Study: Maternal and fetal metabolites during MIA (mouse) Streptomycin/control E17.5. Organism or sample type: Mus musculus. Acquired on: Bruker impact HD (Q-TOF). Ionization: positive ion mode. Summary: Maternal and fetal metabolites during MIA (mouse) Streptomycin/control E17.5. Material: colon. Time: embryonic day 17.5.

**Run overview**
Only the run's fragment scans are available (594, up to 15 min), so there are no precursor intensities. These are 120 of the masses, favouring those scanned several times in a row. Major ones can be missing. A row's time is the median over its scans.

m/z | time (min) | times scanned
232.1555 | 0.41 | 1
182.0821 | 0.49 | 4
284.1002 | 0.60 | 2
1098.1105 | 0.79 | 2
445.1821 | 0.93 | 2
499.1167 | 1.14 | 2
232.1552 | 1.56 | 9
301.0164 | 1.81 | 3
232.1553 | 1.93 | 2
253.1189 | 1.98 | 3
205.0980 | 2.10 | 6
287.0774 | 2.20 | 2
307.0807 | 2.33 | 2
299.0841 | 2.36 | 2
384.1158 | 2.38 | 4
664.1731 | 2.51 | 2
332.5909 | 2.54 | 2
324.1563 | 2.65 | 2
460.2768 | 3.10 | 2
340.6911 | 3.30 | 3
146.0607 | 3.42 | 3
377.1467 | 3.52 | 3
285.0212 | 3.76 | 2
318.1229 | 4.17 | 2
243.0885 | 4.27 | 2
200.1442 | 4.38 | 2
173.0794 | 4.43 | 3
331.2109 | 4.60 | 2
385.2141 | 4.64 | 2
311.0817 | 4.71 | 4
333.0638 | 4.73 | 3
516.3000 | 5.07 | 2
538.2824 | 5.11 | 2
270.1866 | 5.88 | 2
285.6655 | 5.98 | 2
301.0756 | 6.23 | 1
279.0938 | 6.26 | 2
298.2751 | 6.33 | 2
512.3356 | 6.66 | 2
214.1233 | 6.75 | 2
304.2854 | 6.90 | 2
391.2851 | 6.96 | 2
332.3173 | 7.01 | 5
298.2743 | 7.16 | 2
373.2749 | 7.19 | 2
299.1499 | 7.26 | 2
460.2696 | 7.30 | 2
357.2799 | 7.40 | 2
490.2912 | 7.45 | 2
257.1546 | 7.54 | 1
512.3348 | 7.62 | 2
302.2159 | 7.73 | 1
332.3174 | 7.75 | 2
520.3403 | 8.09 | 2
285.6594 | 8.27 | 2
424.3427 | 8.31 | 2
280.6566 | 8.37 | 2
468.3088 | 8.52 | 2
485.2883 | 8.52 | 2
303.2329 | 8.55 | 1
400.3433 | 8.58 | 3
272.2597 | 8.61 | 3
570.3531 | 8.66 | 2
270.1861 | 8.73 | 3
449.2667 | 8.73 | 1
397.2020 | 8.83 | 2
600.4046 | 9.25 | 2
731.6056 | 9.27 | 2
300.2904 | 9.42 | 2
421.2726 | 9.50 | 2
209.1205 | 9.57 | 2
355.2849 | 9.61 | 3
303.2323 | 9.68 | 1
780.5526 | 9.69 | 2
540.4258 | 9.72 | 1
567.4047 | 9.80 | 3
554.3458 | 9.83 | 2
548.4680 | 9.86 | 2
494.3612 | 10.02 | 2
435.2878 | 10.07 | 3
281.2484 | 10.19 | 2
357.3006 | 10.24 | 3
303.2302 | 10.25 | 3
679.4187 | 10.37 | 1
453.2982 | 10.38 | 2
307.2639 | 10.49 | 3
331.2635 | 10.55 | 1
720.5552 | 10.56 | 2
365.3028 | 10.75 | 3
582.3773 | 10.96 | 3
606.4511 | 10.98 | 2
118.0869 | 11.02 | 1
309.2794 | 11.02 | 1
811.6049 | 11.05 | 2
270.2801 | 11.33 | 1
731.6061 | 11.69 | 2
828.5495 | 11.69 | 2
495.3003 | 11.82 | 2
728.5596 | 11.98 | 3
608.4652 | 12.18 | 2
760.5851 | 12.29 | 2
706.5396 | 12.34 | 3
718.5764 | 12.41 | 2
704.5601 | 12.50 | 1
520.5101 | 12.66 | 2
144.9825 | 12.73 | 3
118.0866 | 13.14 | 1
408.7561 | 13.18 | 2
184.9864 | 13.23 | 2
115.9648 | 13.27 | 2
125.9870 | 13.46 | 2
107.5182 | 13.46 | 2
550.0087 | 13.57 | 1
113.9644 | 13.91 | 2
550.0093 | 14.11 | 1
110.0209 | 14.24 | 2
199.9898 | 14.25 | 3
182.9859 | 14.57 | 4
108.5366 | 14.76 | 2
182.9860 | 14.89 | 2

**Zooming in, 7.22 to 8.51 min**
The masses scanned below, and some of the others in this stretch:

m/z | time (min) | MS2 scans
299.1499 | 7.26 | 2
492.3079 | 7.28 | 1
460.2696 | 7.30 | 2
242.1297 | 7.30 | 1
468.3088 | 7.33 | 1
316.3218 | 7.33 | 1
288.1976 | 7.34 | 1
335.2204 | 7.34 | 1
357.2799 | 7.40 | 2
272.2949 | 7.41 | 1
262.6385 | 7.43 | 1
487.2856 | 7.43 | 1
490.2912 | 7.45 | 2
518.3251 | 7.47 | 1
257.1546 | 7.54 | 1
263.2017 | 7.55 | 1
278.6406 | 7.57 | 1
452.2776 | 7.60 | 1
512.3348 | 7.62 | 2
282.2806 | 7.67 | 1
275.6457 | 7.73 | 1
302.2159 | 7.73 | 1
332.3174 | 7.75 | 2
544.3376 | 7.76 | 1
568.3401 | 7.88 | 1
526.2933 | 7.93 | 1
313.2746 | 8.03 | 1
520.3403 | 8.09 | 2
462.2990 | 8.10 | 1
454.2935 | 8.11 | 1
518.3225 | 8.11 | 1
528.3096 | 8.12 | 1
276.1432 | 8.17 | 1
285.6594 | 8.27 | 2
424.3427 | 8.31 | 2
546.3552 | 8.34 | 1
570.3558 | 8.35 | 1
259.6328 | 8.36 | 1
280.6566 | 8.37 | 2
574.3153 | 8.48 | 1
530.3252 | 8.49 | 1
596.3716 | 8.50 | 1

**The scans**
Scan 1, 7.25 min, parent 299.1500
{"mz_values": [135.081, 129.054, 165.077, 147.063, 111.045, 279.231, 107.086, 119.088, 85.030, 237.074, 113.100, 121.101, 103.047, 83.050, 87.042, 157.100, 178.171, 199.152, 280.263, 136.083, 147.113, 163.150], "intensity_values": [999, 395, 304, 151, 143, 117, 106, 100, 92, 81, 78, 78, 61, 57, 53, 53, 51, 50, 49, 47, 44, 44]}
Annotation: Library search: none. No confident formula. Small ions: 135.081 C9H11O+, 107.086 C8H11+, 83.050 C5H7O+.

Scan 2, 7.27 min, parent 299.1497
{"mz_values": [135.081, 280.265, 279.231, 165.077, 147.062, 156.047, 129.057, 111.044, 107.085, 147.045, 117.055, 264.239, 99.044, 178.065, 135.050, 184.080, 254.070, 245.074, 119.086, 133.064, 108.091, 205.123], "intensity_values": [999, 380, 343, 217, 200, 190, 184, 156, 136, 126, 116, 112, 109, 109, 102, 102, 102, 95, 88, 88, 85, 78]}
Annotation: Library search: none. No confident formula. Small ions: 135.081 C9H11O+, 119.086 C9H11+, 117.055 C5H9O3+.

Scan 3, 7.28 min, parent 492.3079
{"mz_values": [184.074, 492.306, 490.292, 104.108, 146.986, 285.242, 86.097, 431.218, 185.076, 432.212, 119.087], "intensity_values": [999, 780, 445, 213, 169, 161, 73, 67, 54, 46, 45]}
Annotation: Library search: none. No confident formula. Small ions: 104.108 C5H14NO+, 86.097 C5H12N+. Possible markers: 104.108 (choline).

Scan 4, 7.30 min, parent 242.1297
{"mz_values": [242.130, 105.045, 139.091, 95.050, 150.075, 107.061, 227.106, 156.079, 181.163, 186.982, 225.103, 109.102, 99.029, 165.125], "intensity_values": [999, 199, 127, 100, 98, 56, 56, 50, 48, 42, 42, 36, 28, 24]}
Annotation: Ion C14H16N3O+, likely [M+H]+ of C14H15N3O; structure open. Confidence 0.74.

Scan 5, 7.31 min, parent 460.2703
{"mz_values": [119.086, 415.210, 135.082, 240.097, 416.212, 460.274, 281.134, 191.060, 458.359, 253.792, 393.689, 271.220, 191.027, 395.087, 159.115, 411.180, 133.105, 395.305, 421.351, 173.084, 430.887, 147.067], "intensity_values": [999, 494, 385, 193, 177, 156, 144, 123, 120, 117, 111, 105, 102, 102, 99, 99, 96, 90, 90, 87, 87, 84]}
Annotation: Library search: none. No confident formula. Small ions: 119.086 C9H11+.

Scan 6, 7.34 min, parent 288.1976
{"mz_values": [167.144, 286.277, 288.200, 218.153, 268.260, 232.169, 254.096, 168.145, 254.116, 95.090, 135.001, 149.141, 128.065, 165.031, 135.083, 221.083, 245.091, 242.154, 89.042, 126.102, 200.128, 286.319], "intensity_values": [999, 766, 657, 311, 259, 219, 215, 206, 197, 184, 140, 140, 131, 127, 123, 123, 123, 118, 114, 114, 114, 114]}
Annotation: Ion formula probably C18H26NO2+. This scan alone may not settle the call.

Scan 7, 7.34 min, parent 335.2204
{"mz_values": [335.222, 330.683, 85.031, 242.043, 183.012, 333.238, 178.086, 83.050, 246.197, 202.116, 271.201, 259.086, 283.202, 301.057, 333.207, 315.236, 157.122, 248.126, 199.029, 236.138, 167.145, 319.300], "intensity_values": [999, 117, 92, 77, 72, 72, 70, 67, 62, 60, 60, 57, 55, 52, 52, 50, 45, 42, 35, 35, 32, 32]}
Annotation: Ion formula probably C18H32NaO4+. Another ion of the same compound would help confirm this.

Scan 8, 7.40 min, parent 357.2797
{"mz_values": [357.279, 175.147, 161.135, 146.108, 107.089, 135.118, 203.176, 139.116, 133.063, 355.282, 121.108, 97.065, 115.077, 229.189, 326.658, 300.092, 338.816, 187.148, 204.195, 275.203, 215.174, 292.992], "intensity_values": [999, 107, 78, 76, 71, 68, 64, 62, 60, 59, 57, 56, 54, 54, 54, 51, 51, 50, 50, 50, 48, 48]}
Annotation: Ion formula probably C24H37O2+.

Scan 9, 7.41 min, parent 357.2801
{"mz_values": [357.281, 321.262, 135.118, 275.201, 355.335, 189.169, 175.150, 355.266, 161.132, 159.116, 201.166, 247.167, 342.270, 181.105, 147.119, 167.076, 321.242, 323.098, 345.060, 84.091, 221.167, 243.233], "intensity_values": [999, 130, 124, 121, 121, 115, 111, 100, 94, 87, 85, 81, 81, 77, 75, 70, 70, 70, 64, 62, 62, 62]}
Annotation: Ion formula probably C24H37O2+. This scan alone may not settle the call.

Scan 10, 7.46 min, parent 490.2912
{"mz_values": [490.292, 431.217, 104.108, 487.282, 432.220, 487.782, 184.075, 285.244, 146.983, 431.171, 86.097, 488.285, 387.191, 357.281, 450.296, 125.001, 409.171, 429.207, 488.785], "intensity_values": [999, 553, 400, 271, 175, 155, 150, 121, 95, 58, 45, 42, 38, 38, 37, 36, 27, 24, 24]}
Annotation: A weak lead: LPC 14:0, C22H46NO7P, [M+Na]+. Confidence 0.64.

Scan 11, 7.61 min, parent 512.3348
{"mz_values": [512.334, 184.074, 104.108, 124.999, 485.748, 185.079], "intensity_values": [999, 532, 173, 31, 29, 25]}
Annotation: Ion C24H51NO8P+, likely [M+H]+ of C24H50NO8P; structure open. This scan alone may not settle the call. Confidence 0.74.

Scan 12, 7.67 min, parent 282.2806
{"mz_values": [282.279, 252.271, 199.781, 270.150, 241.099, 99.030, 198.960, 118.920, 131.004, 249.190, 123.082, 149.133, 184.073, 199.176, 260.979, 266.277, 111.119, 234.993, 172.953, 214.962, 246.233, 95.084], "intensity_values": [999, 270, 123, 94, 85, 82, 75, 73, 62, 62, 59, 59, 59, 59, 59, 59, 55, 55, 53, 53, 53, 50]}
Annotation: Ion formula probably C18H36NO+. This scan alone may not settle the call.

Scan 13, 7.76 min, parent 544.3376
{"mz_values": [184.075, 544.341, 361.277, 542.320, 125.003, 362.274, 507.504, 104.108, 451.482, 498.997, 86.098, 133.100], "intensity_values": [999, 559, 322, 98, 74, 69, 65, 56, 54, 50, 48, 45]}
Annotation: Ion formula probably C26H52NNaO7P+. Confidence 0.67. Class: Glycerophospholipids.

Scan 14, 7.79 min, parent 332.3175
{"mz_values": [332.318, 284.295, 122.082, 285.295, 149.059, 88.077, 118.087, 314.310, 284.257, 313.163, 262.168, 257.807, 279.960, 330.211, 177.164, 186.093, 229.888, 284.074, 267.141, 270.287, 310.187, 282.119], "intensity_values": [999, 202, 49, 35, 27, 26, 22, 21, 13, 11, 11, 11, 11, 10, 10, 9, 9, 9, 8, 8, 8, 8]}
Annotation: Ion formula probably C19H42NO3+. This scan alone may not settle the call. Confidence 0.86.

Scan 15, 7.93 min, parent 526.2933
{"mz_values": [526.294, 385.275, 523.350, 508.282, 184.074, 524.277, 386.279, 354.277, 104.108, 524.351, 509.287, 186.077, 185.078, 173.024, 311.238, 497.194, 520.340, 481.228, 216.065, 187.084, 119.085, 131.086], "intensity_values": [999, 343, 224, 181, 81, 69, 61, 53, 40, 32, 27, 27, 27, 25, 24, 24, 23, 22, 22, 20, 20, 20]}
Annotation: Ion formula probably C27H45NO7P+. Confidence 0.81. Class: Glycerophospholipids.

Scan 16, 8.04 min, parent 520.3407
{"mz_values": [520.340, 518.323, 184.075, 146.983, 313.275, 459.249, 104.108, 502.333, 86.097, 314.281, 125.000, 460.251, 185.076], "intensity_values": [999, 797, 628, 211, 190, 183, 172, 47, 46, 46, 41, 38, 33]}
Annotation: Composition C26H51NO7P+; not identified further. This scan alone may not settle the call.

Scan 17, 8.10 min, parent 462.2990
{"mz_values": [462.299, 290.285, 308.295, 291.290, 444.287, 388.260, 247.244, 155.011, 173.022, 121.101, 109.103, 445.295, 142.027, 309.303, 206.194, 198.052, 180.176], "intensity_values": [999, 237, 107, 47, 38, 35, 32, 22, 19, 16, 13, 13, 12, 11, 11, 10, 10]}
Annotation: Likely the lipid LPE O-18:3 (C23H44NO6P, [M+H]+). Confidence 0.87.

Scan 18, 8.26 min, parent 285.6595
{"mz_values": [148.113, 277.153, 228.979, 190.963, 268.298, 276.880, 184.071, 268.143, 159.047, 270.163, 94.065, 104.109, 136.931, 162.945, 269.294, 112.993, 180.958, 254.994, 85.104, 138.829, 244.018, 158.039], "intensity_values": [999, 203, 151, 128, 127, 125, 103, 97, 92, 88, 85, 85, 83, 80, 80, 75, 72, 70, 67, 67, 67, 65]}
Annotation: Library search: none. No confident formula.

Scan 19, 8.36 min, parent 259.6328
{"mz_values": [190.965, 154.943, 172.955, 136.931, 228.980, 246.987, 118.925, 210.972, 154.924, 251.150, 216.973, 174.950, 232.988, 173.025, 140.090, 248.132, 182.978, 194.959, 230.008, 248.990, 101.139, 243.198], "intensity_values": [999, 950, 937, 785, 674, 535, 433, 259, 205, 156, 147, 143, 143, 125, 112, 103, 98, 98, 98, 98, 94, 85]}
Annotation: Likely inorganic or metal-containing ion. Confidence 0.80.

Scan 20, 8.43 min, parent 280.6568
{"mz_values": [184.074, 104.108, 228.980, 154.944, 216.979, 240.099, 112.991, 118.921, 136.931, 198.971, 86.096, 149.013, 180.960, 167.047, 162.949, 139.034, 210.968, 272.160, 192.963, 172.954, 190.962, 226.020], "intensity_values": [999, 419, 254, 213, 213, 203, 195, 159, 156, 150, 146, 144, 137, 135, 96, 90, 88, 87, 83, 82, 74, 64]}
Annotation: Likely inorganic or metal-containing ion. This scan alone may not settle the call. Confidence 0.66.

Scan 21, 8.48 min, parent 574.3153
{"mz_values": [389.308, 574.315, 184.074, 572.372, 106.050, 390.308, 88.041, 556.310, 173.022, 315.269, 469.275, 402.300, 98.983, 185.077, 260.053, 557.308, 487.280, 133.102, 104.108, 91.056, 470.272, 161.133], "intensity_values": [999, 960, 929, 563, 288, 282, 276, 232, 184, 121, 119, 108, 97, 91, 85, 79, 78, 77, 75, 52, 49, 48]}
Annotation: A weak lead: LPS 22:4, C28H48NO9P, [M+H]+. Confidence 0.58.

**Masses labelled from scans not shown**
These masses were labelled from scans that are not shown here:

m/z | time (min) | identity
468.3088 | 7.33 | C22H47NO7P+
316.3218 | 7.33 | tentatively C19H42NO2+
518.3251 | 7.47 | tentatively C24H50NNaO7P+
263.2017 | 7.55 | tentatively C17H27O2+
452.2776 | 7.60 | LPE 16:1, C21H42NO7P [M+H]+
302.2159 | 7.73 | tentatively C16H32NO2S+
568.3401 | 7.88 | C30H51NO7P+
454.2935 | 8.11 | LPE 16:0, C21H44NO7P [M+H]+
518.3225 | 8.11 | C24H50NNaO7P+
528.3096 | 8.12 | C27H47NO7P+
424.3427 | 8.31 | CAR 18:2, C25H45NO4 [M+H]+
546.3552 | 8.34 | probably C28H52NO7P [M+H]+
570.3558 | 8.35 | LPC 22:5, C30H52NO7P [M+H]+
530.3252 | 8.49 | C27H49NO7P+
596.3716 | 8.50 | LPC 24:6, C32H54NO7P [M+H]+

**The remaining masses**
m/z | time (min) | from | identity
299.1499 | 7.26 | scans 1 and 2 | not assigned
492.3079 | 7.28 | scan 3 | not assigned
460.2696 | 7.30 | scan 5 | not assigned
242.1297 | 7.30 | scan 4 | probably C14H15N3O [M+H]+
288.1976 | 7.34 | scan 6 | tentatively C18H26NO2+
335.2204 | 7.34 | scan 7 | tentatively C18H32NaO4+
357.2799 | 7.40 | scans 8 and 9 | tentatively C24H37O2+
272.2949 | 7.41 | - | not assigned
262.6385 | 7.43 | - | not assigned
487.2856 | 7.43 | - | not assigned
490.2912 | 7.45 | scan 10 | tentatively LPC 14:0, C22H46NO7P [M+Na]+
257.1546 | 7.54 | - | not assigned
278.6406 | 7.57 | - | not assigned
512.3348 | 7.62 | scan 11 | probably C24H50NO8P [M+H]+
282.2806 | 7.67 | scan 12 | tentatively C18H36NO+
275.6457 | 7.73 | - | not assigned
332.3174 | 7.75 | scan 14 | tentatively C19H42NO3+
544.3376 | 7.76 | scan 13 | tentatively C26H52NNaO7P+
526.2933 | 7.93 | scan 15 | tentatively C27H45NO7P+
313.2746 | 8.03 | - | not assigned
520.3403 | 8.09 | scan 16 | probably C26H51NO7P+
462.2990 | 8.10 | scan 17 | likely LPE O-18:3, C23H44NO6P [M+H]+
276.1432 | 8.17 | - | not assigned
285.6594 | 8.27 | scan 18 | not assigned
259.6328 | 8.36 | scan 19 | probably an inorganic or metal-containing ion
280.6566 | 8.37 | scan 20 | probably an inorganic or metal-containing ion
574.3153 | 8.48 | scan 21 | tentatively LPS 22:4, C28H48NO9P [M+H]+